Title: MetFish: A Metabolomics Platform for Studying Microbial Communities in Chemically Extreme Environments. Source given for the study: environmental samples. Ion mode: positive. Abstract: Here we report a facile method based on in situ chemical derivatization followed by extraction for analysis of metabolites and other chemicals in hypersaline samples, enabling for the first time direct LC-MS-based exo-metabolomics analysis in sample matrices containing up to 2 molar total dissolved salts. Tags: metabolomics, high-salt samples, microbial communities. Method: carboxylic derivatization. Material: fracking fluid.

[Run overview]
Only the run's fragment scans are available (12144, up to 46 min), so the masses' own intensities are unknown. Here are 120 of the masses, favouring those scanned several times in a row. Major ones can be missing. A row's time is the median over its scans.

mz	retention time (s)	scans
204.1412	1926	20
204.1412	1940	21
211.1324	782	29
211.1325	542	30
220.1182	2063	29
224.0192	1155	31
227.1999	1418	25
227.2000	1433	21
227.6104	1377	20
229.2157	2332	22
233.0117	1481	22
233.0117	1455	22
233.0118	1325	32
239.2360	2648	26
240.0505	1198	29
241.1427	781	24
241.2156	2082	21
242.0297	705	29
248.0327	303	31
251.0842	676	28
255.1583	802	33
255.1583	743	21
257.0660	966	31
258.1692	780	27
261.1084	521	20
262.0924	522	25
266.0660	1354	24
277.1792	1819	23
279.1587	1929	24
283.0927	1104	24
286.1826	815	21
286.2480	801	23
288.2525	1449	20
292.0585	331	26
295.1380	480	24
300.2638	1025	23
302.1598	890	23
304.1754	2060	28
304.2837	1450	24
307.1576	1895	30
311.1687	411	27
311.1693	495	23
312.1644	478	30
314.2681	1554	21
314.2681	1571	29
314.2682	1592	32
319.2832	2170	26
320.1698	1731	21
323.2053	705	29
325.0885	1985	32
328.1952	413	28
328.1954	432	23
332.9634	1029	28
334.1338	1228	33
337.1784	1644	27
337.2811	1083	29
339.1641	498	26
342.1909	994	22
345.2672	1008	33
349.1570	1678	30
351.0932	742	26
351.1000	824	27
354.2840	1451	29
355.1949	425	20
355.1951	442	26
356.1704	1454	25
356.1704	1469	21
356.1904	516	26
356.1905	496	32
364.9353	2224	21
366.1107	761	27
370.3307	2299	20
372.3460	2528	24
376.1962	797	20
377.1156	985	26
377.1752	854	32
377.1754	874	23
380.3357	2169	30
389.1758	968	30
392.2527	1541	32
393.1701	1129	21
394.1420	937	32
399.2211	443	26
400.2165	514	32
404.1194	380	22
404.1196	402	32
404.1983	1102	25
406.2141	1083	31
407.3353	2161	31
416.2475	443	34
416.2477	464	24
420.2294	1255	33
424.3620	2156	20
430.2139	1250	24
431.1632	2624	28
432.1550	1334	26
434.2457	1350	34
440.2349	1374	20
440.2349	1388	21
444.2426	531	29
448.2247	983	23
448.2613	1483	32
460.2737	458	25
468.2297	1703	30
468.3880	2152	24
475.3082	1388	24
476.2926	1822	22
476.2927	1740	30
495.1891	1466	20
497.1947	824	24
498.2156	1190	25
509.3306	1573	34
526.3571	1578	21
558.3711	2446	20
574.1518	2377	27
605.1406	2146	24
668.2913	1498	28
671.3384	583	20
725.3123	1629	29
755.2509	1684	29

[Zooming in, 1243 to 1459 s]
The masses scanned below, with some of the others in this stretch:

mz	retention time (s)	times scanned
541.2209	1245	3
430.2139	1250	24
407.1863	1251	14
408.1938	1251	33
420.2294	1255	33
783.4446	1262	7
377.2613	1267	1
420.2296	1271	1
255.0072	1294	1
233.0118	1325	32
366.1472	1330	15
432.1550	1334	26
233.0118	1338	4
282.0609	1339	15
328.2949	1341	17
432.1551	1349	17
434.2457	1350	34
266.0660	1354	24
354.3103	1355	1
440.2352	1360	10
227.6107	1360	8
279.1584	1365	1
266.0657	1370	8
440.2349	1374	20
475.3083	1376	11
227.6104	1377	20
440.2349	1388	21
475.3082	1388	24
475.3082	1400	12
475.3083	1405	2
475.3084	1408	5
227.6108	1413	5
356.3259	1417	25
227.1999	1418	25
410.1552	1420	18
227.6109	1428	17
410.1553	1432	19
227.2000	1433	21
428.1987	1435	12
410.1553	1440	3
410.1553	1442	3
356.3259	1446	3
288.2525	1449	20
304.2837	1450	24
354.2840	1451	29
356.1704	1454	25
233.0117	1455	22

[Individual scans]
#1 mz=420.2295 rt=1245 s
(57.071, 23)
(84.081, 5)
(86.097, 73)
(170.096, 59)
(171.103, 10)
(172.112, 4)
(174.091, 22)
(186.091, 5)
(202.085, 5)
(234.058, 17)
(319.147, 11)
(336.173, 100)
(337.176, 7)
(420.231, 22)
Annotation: C22H34N3O3S+; most likely C22H33N3O3S as [M+H]+. No structure assigned.
Candidates for C22H33N3O3S [M+H]+, with the chance of each: 0.20 CC(C)CC(=O)NCCCCCNS(=O)(=O)c1cccc2c(N(C)C)cccc12 (in silico) | 0.80 something else
Fragment ions: 57.071 = C4H9+ | 84.081 = C5H10N+ | 86.097 = C5H12N+ | 170.096 = C12H12N+ | 174.091 = C11H12NO+ | 186.091 = C12H12NO+ | 234.058 = C12H12NO2S+ loss of C10H22N2O | 336.173 = C17H26N3O2S+ loss of C5H8O | 420.231 = precursor

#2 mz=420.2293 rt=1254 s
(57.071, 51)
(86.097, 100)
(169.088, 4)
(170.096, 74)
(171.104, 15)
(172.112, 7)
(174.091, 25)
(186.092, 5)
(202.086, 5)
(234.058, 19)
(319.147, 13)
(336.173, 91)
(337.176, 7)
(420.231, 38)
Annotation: C22H34N3O3S+; most likely C22H33N3O3S as [M+H]+. No structure assigned. Likely class: Naphthalenes.
Candidates for C22H33N3O3S [M+H]+, with the chance of each: 0.20 CC(C)CC(=O)NCCCCCNS(=O)(=O)c1cccc2c(N(C)C)cccc12 (in silico) | 0.80 something else
Fragment ions: 57.071 = C4H9+ | 86.097 = C5H12N+ | 170.096 = C12H12N+ | 171.104 = C12H13N+• | 172.112 = C12H14N+ | 174.091 = C11H12NO+ | 186.092 = C12H12NO+ | 202.086 = C12H12NO2+ | 234.058 = C12H12NO2S+ loss of C10H22N2O | 336.173 = C17H26N3O2S+ loss of C5H8O | 420.231 = precursor

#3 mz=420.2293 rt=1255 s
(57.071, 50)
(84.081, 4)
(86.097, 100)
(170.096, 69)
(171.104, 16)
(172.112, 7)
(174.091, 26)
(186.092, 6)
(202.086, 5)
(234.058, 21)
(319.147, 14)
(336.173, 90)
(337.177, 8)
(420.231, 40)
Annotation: C22H34N3O3S+; most likely C22H33N3O3S as [M+H]+. No structure assigned.
Candidates for C22H33N3O3S [M+H]+, with the chance of each: 0.20 CC(C)CC(=O)NCCCCCNS(=O)(=O)c1cccc2c(N(C)C)cccc12 (in silico) | 0.80 something else
Fragment ions: 57.071 = C4H9+ | 84.081 = C5H10N+ | 86.097 = C5H12N+ | 170.096 = C12H12N+ | 171.104 = C12H13N+• | 172.112 = C12H14N+ | 174.091 = C11H12NO+ | 186.092 = C12H12NO+ | 202.086 = C12H12NO2+ | 234.058 = C12H12NO2S+ loss of C10H22N2O | 319.147 = C17H23N2O2S+ loss of C5H11NO | 336.173 = C17H26N3O2S+ loss of C5H8O | 420.231 = precursor

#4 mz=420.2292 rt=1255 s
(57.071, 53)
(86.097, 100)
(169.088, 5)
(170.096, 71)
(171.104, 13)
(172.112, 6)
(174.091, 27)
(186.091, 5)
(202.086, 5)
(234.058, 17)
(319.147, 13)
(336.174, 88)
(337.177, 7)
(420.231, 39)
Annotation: C22H34N3O3S+; most likely C22H33N3O3S as [M+H]+. No structure assigned.
Candidates for C22H33N3O3S [M+H]+, with the chance of each: 0.20 CC(C)CC(=O)NCCCCCNS(=O)(=O)c1cccc2c(N(C)C)cccc12 (in silico) | 0.80 something else
Fragment ions: 57.071 = C4H9+ | 86.097 = C5H12N+ | 170.096 = C12H12N+ | 171.104 = C12H13N+• | 172.112 = C12H14N+ | 174.091 = C11H12NO+ | 186.091 = C12H12NO+ | 202.086 = C12H12NO2+ | 234.058 = C12H12NO2S+ loss of C10H22N2O | 319.147 = C17H23N2O2S+ loss of C5H11NO | 336.174 = C17H26N3O2S+ loss of C5H8O | 420.231 = precursor

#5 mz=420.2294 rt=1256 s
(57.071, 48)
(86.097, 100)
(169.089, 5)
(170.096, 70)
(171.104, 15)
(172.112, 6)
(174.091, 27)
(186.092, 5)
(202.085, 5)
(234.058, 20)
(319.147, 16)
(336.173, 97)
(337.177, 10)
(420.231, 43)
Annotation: C22H34N3O3S+; most likely C22H33N3O3S as [M+H]+. No structure assigned.
Candidates for C22H33N3O3S [M+H]+, with the chance of each: 0.20 CC(C)CC(=O)NCCCCCNS(=O)(=O)c1cccc2c(N(C)C)cccc12 (in silico) | 0.80 something else
Fragment ions: 57.071 = C4H9+ | 86.097 = C5H12N+ | 170.096 = C12H12N+ | 171.104 = C12H13N+• | 172.112 = C12H14N+ | 174.091 = C11H12NO+ | 186.092 = C12H12NO+ | 234.058 = C12H12NO2S+ loss of C10H22N2O | 319.147 = C17H23N2O2S+ loss of C5H11NO | 336.173 = C17H26N3O2S+ loss of C5H8O | 420.231 = precursor

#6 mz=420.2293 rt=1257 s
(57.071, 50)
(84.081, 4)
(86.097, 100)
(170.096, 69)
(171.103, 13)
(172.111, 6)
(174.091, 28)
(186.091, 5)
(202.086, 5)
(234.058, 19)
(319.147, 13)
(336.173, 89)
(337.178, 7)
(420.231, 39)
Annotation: C22H34N3O3S+; most likely C22H33N3O3S as [M+H]+. No structure assigned.
Candidates for C22H33N3O3S [M+H]+, with the chance of each: 0.20 CC(C)CC(=O)NCCCCCNS(=O)(=O)c1cccc2c(N(C)C)cccc12 (in silico) | 0.80 something else
Fragment ions: 57.071 = C4H9+ | 84.081 = C5H10N+ | 86.097 = C5H12N+ | 170.096 = C12H12N+ | 174.091 = C11H12NO+ | 186.091 = C12H12NO+ | 202.086 = C12H12NO2+ | 319.147 = C17H23N2O2S+ loss of C5H11NO | 420.231 = precursor

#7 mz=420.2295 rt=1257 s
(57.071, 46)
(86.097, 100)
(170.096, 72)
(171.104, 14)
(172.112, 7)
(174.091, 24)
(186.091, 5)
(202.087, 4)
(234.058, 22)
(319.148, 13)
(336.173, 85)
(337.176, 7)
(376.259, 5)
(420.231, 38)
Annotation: C22H34N3O3S+; most likely C22H33N3O3S as [M+H]+. No structure assigned.
Candidates for C22H33N3O3S [M+H]+, with the chance of each: 0.20 CC(C)CC(=O)NCCCCCNS(=O)(=O)c1cccc2c(N(C)C)cccc12 (in silico) | 0.80 something else
Fragment ions: 57.071 = C4H9+ | 86.097 = C5H12N+ | 170.096 = C12H12N+ | 171.104 = C12H13N+• | 172.112 = C12H14N+ | 174.091 = C11H12NO+ | 186.091 = C12H12NO+ | 202.087 = C12H12NO2+ | 234.058 = C12H12NO2S+ loss of C10H22N2O | 319.148 = C17H23N2O2S+ loss of C5H11NO | 336.173 = C17H26N3O2S+ loss of C5H8O | 376.259 = C21H34N3O3+ loss of CS | 420.231 = precursor

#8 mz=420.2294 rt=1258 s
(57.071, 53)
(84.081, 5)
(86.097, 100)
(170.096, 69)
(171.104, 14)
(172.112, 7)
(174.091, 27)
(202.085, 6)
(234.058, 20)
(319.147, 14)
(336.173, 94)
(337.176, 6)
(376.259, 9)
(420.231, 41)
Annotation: C22H34N3O3S+; most likely C22H33N3O3S as [M+H]+. No structure assigned.
Candidates for C22H33N3O3S [M+H]+, with the chance of each: 0.20 CC(C)CC(=O)NCCCCCNS(=O)(=O)c1cccc2c(N(C)C)cccc12 (in silico) | 0.80 something else
Fragment ions: 57.071 = C4H9+ | 84.081 = C5H10N+ | 86.097 = C5H12N+ | 170.096 = C12H12N+ | 171.104 = C12H13N+• | 172.112 = C12H14N+ | 174.091 = C11H12NO+ | 234.058 = C12H12NO2S+ loss of C10H22N2O | 319.147 = C17H23N2O2S+ loss of C5H11NO | 336.173 = C17H26N3O2S+ loss of C5H8O | 420.231 = precursor

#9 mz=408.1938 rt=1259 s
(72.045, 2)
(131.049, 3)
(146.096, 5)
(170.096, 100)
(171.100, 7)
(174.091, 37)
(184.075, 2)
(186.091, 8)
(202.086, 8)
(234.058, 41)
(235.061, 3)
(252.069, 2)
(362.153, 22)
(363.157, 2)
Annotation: C20H30N3O4S+; most likely C20H29N3O4S as [M+H]+. No structure assigned.
Candidates for C20H29N3O4S [M+H]+, with the chance of each: 0.16 CCOC(=O)NCCCCCNS(=O)(=O)c1cccc2c(N(C)C)cccc12 (in silico) | 0.84 something else
Fragment ions: 146.096 = C10H12N+ | 170.096 = C12H12N+ | 174.091 = C11H12NO+ | 186.091 = C12H12NO+ | 202.086 = C12H12NO2+ | 234.058 = C12H12NO2S+ loss of C8H18N2O2

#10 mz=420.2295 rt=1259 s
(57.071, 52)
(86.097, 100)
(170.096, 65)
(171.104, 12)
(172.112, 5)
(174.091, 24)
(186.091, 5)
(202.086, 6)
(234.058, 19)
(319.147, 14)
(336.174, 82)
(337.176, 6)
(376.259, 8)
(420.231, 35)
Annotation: C22H34N3O3S+; most likely C22H33N3O3S as [M+H]+. No structure assigned. Likely class: Naphthalenes.
Candidates for C22H33N3O3S [M+H]+, with the chance of each: 0.20 CC(C)CC(=O)NCCCCCNS(=O)(=O)c1cccc2c(N(C)C)cccc12 (in silico) | 0.80 something else
Fragment ions: 57.071 = C4H9+ | 86.097 = C5H12N+ | 170.096 = C12H12N+ | 171.104 = C12H13N+• | 172.112 = C12H14N+ | 174.091 = C11H12NO+ | 186.091 = C12H12NO+ | 202.086 = C12H12NO2+ | 234.058 = C12H12NO2S+ loss of C10H22N2O | 319.147 = C17H23N2O2S+ loss of C5H11NO | 336.174 = C17H26N3O2S+ loss of C5H8O | 376.259 = C21H34N3O3+ loss of CS | 420.231 = precursor

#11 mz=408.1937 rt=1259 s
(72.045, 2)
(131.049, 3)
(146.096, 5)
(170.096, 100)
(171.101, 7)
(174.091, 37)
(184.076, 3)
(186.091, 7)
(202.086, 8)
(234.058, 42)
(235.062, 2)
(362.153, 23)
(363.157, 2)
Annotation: C20H30N3O4S+; most likely C20H29N3O4S as [M+H]+. No structure assigned. Likely class: Naphthalenes.
Candidates for C20H29N3O4S [M+H]+, with the chance of each: 0.16 CCOC(=O)NCCCCCNS(=O)(=O)c1cccc2c(N(C)C)cccc12 (in silico) | 0.84 something else
Fragment ions: 146.096 = C10H12N+ | 170.096 = C12H12N+ | 174.091 = C11H12NO+ | 186.091 = C12H12NO+ | 202.086 = C12H12NO2+ | 234.058 = C12H12NO2S+ loss of C8H18N2O2 | 362.153 = C18H24N3O3S+ loss of C2H6O

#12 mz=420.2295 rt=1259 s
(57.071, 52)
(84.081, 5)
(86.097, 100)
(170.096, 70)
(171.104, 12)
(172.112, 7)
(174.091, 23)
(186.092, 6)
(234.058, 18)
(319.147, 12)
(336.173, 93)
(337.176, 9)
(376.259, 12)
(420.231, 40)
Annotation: C22H34N3O3S+; most likely C22H33N3O3S as [M+H]+. No structure assigned. Likely class: Naphthalenes.
Candidates for C22H33N3O3S [M+H]+, with the chance of each: 0.20 CC(C)CC(=O)NCCCCCNS(=O)(=O)c1cccc2c(N(C)C)cccc12 (in silico) | 0.80 something else
Fragment ions: 57.071 = C4H9+ | 84.081 = C5H10N+ | 86.097 = C5H12N+ | 170.096 = C12H12N+ | 171.104 = C12H13N+• | 172.112 = C12H14N+ | 174.091 = C11H12NO+ | 186.092 = C12H12NO+ | 234.058 = C12H12NO2S+ loss of C10H22N2O | 336.173 = C17H26N3O2S+ loss of C5H8O | 376.259 = C21H34N3O3+ loss of CS | 420.231 = precursor

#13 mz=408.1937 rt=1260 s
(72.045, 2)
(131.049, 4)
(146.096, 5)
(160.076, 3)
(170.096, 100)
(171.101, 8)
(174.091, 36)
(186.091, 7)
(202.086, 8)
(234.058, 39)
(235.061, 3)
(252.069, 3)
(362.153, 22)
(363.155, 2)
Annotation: C20H30N3O4S+; most likely C20H29N3O4S as [M+H]+. No structure assigned.
Candidates for C20H29N3O4S [M+H]+, with the chance of each: 0.16 CCOC(=O)NCCCCCNS(=O)(=O)c1cccc2c(N(C)C)cccc12 (in silico) | 0.84 something else
Fragment ions: 146.096 = C10H12N+ | 170.096 = C12H12N+ | 174.091 = C11H12NO+ | 186.091 = C12H12NO+ | 202.086 = C12H12NO2+ | 234.058 = C12H12NO2S+ loss of C8H18N2O2 | 362.153 = C18H24N3O3S+ loss of C2H6O

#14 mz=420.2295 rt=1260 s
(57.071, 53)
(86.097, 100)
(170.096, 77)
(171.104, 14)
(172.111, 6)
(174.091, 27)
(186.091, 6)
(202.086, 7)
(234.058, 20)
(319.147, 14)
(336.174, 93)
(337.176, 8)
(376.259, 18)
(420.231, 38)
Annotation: C22H34N3O3S+; most likely C22H33N3O3S as [M+H]+. No structure assigned.
Candidates for C22H33N3O3S [M+H]+, with the chance of each: 0.20 CC(C)CC(=O)NCCCCCNS(=O)(=O)c1cccc2c(N(C)C)cccc12 (in silico) | 0.80 something else
Fragment ions: 57.071 = C4H9+ | 86.097 = C5H12N+ | 170.096 = C12H12N+ | 171.104 = C12H13N+• | 174.091 = C11H12NO+ | 186.091 = C12H12NO+ | 202.086 = C12H12NO2+ | 319.147 = C17H23N2O2S+ loss of C5H11NO | 336.174 = C17H26N3O2S+ loss of C5H8O | 376.259 = C21H34N3O3+ loss of CS | 420.231 = precursor

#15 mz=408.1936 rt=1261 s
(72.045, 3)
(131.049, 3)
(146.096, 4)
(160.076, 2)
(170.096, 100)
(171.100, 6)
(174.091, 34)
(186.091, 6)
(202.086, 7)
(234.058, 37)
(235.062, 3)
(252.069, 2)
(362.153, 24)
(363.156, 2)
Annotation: C20H30N3O4S+; most likely C20H29N3O4S as [M+H]+. No structure assigned.
Candidates for C20H29N3O4S [M+H]+, with the chance of each: 0.16 CCOC(=O)NCCCCCNS(=O)(=O)c1cccc2c(N(C)C)cccc12 (in silico) | 0.84 something else
Fragment ions: 146.096 = C10H12N+ | 170.096 = C12H12N+ | 174.091 = C11H12NO+ | 186.091 = C12H12NO+ | 202.086 = C12H12NO2+ | 234.058 = C12H12NO2S+ loss of C8H18N2O2 | 362.153 = C18H24N3O3S+ loss of C2H6O

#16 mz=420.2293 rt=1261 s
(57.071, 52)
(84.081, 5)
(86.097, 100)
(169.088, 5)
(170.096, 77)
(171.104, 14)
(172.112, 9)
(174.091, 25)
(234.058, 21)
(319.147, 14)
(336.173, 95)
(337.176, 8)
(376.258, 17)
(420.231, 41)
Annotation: C22H34N3O3S+; most likely C22H33N3O3S as [M+H]+. No structure assigned.
Candidates for C22H33N3O3S [M+H]+, with the chance of each: 0.20 CC(C)CC(=O)NCCCCCNS(=O)(=O)c1cccc2c(N(C)C)cccc12 (in silico) | 0.80 something else
Fragment ions: 57.071 = C4H9+ | 84.081 = C5H10N+ | 86.097 = C5H12N+ | 170.096 = C12H12N+ | 171.104 = C12H13N+• | 172.112 = C12H14N+ | 174.091 = C11H12NO+ | 234.058 = C12H12NO2S+ loss of C10H22N2O | 420.231 = precursor

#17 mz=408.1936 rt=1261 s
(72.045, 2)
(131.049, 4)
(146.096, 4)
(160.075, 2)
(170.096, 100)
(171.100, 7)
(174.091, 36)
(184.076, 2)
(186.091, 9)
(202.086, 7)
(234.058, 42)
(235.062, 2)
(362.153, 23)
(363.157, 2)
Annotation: C20H30N3O4S+; most likely C20H29N3O4S as [M+H]+. No structure assigned.
Candidates for C20H29N3O4S [M+H]+, with the chance of each: 0.16 CCOC(=O)NCCCCCNS(=O)(=O)c1cccc2c(N(C)C)cccc12 (in silico) | 0.84 something else
Fragment ions: 146.096 = C10H12N+ | 170.096 = C12H12N+ | 174.091 = C11H12NO+ | 186.091 = C12H12NO+ | 202.086 = C12H12NO2+ | 234.058 = C12H12NO2S+ loss of C8H18N2O2 | 362.153 = C18H24N3O3S+ loss of C2H6O

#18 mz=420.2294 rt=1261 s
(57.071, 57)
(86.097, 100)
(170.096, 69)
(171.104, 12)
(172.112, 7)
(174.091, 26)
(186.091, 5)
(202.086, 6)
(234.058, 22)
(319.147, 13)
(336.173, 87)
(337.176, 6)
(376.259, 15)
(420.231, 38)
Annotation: C22H34N3O3S+; most likely C22H33N3O3S as [M+H]+. No structure assigned.
Candidates for C22H33N3O3S [M+H]+, with the chance of each: 0.20 CC(C)CC(=O)NCCCCCNS(=O)(=O)c1cccc2c(N(C)C)cccc12 (in silico) | 0.80 something else
Fragment ions: 57.071 = C4H9+ | 86.097 = C5H12N+ | 170.096 = C12H12N+ | 171.104 = C12H13N+• | 172.112 = C12H14N+ | 174.091 = C11H12NO+ | 186.091 = C12H12NO+ | 202.086 = C12H12NO2+ | 234.058 = C12H12NO2S+ loss of C10H22N2O | 319.147 = C17H23N2O2S+ loss of C5H11NO | 336.173 = C17H26N3O2S+ loss of C5H8O | 420.231 = precursor

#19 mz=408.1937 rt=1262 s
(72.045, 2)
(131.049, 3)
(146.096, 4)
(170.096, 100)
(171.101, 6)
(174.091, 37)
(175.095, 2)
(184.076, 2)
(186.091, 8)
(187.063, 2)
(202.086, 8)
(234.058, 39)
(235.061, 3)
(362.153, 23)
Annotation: C20H30N3O4S+; most likely C20H29N3O4S as [M+H]+. No structure assigned.
Candidates for C20H29N3O4S [M+H]+, with the chance of each: 0.16 CCOC(=O)NCCCCCNS(=O)(=O)c1cccc2c(N(C)C)cccc12 (in silico) | 0.84 something else
Fragment ions: 170.096 = C12H12N+ | 174.091 = C11H12NO+ | 186.091 = C12H12NO+ | 202.086 = C12H12NO2+ | 234.058 = C12H12NO2S+ loss of C8H18N2O2 | 362.153 = C18H24N3O3S+ loss of C2H6O

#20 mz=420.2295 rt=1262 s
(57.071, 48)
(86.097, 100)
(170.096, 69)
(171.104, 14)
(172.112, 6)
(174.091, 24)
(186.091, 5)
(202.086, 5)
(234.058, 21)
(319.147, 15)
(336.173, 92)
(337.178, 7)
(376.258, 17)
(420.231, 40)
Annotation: C22H34N3O3S+; most likely C22H33N3O3S as [M+H]+. No structure assigned.
Candidates for C22H33N3O3S [M+H]+, with the chance of each: 0.20 CC(C)CC(=O)NCCCCCNS(=O)(=O)c1cccc2c(N(C)C)cccc12 (in silico) | 0.80 something else
Fragment ions: 57.071 = C4H9+ | 86.097 = C5H12N+ | 170.096 = C12H12N+ | 171.104 = C12H13N+• | 172.112 = C12H14N+ | 174.091 = C11H12NO+ | 186.091 = C12H12NO+ | 202.086 = C12H12NO2+ | 234.058 = C12H12NO2S+ loss of C10H22N2O | 336.173 = C17H26N3O2S+ loss of C5H8O | 420.231 = precursor

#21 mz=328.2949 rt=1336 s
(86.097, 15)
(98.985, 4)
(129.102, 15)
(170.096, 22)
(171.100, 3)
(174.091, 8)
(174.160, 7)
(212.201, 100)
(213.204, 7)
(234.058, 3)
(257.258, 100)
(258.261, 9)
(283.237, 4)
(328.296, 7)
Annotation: Ranked ion formulas (unconfirmed): C18H38N3O2+, score 0.82. Top candidate: [M+H]+ of C18H37N3O2. Under C18H38N3O2+: assigned ions: 257.258 C15H33N2O+, 212.201 C13H26NO+, 174.160 C8H20N3O+, 129.102 C6H13N2O+, 86.097 C5H12N+. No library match.

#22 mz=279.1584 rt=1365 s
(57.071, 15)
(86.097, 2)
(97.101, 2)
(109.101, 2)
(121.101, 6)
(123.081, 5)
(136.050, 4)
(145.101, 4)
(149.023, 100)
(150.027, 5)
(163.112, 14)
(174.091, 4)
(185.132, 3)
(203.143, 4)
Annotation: C16H23O4+; most likely C16H22O4 as [M+H]+. No structure assigned. Likely class: Benzene and substituted derivatives.
Fragment ions: 57.071 = C4H9+ | 121.101 = C9H13+ loss of C7H10O4 | 123.081 = C8H11O+ loss of C8H12O3 | 145.101 = C11H13+ loss of C5H10O4 | 149.023 = C8H5O3+ loss of C8H18O | 163.112 = C11H15O+ loss of C5H8O3

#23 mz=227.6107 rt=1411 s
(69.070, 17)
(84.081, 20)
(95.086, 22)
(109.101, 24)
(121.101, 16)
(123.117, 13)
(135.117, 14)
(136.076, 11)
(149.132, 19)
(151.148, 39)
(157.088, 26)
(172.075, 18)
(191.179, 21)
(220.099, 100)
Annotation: No formula scored well. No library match.

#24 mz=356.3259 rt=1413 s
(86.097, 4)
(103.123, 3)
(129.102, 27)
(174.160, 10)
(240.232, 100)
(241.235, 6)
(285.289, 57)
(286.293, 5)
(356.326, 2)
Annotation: Best ion formula, uncertain: C20H42N3O2+.
Fragment ions: 129.102 = C6H13N2O+ | 174.160 = C8H20N3O+ loss of C12H22O | 240.232 = C15H30NO+ loss of C5H12N2O | 285.289 = C17H37N2O+ loss of C3H5NO | 356.326 = precursor

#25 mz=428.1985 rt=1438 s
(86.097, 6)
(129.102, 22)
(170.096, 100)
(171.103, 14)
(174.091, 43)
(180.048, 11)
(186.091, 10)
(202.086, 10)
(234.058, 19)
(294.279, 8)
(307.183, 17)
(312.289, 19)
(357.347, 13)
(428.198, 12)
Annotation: Fragments with one fitting formula: 170.096 C12H12N+, 129.102 C6H13N2O+, 86.097 C5H12N+. No formula scored well. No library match.

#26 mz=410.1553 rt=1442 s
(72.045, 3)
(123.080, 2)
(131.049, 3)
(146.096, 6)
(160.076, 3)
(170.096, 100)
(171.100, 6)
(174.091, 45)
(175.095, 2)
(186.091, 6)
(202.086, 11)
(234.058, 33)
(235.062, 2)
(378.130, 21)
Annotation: C19H28N3O3S2+; most likely C19H27N3O3S2 as [M+H]+. No structure assigned.
Candidates for C19H27N3O3S2 [M+H]+, with the chance of each: 0.18 CN(C)c1cccc2c(S(=O)(=O)NCCCCNC(=O)CCS)cccc12 | 0.08 CN(C)c1cccc2c(S(=O)(=O)NCCCCCNC(=O)CS)cccc12 (in silico) | 0.74 something else
Fragment ions: 146.096 = C10H12N+ | 170.096 = C12H12N+ | 174.091 = C11H12NO+ | 186.091 = C12H12NO+ | 202.086 = C12H12NO2+ | 234.058 = C12H12NO2S+ loss of C7H16N2OS

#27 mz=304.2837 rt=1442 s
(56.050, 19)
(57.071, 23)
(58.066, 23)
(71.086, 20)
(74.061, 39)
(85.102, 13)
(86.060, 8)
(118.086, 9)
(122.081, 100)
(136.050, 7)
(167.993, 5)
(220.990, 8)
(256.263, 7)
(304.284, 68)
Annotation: Tentatively N,N-bis(2-hydroxyethyl)tridecan-1-amine oxide, CCCCCCCCCCCCC[N+]([O-])(CCO)CCO or a related isomer (C17H37NO3, [M+H]+).
Candidates for C17H37NO3 [M+H]+, with the chance of each: 0.32 N,N-bis(2-hydroxyethyl)tridecan-1-amine oxide, CCCCCCCCCCCCC[N+]([O-])(CCO)CCO | 0.03 CCCCCCCCCCCC(C)[N+]([O-])(CCO)CCO (in silico) | 0.65 something else
Fragment ions: 56.050 = C3H6N+ | 57.071 = C4H9+ | 58.066 = C3H8N+ | 71.086 = C5H11+ | 74.061 = C3H8NO+ | 85.102 = C6H13+ | 86.060 = C4H8NO+ | 118.086 = C5H12NO2+ loss of C12H26O | 122.081 = C4H12NO3+ loss of C13H26 | 256.263 = C16H34NO+ loss of CH4O2 | 304.284 = precursor

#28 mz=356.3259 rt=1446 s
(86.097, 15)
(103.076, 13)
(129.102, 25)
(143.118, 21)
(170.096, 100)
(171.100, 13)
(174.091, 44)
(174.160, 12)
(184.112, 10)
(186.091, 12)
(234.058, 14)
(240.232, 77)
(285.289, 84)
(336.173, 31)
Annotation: Fragments with one fitting formula: 143.118 C7H15N2O+, 129.102 C6H13N2O+, 103.076 C5H11O2+, 86.097 C5H12N+. Ranked ion formulas (unconfirmed): C20H42N3O2+, score 0.35. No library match.

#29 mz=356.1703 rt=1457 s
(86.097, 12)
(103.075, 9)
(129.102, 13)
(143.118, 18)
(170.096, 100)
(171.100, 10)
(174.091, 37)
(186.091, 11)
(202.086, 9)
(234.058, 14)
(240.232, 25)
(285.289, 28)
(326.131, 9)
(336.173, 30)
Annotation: Fragments with one fitting formula: 143.118 C7H15N2O+, 129.102 C6H13N2O+, 103.075 C5H11O2+, 86.097 C5H12N+. No formula scored well. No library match.

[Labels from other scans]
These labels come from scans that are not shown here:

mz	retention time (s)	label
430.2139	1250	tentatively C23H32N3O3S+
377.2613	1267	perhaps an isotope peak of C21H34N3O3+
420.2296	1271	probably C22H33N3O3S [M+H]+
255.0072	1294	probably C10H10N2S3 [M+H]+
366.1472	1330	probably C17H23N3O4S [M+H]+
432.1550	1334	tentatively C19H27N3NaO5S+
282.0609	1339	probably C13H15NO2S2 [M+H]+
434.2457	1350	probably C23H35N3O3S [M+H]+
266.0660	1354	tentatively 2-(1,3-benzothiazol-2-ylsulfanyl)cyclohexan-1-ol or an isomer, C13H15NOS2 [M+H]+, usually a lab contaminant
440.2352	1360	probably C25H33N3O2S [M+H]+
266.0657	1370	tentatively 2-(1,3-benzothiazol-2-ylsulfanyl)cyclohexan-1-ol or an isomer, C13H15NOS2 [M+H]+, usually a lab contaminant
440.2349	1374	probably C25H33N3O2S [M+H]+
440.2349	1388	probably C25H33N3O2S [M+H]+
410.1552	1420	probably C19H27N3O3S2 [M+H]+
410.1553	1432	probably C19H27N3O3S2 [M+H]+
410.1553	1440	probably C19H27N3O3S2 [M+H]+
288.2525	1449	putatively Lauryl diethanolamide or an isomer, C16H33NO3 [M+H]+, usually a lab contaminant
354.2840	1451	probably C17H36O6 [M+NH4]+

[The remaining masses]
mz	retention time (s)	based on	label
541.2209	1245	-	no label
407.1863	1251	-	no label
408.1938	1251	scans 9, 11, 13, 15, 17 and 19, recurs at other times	probably C20H29N3O4S [M+H]+ (perhaps background, or a peak's tail)
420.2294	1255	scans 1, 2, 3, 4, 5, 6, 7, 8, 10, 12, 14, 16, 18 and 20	probably C22H33N3O3S [M+H]+
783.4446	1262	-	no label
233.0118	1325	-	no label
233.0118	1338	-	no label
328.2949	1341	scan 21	no label
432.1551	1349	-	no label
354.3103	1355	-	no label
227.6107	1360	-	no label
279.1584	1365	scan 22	probably C16H22O4 [M+H]+
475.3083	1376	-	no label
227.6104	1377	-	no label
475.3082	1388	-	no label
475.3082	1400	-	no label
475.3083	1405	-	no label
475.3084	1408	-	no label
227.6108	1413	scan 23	no label
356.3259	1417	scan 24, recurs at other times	tentatively C20H42N3O2+ (perhaps background, or a peak's tail)
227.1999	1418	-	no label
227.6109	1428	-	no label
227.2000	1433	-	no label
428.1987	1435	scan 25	no label
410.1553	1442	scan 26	probably C19H27N3O3S2 [M+H]+
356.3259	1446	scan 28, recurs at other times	no label (perhaps background, or a peak's tail)
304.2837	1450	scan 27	tentatively N,N-bis(2-hydroxyethyl)tridecan-1-amine oxide or an isomer, C17H37NO3 [M+H]+, usually a lab contaminant
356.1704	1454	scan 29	no label
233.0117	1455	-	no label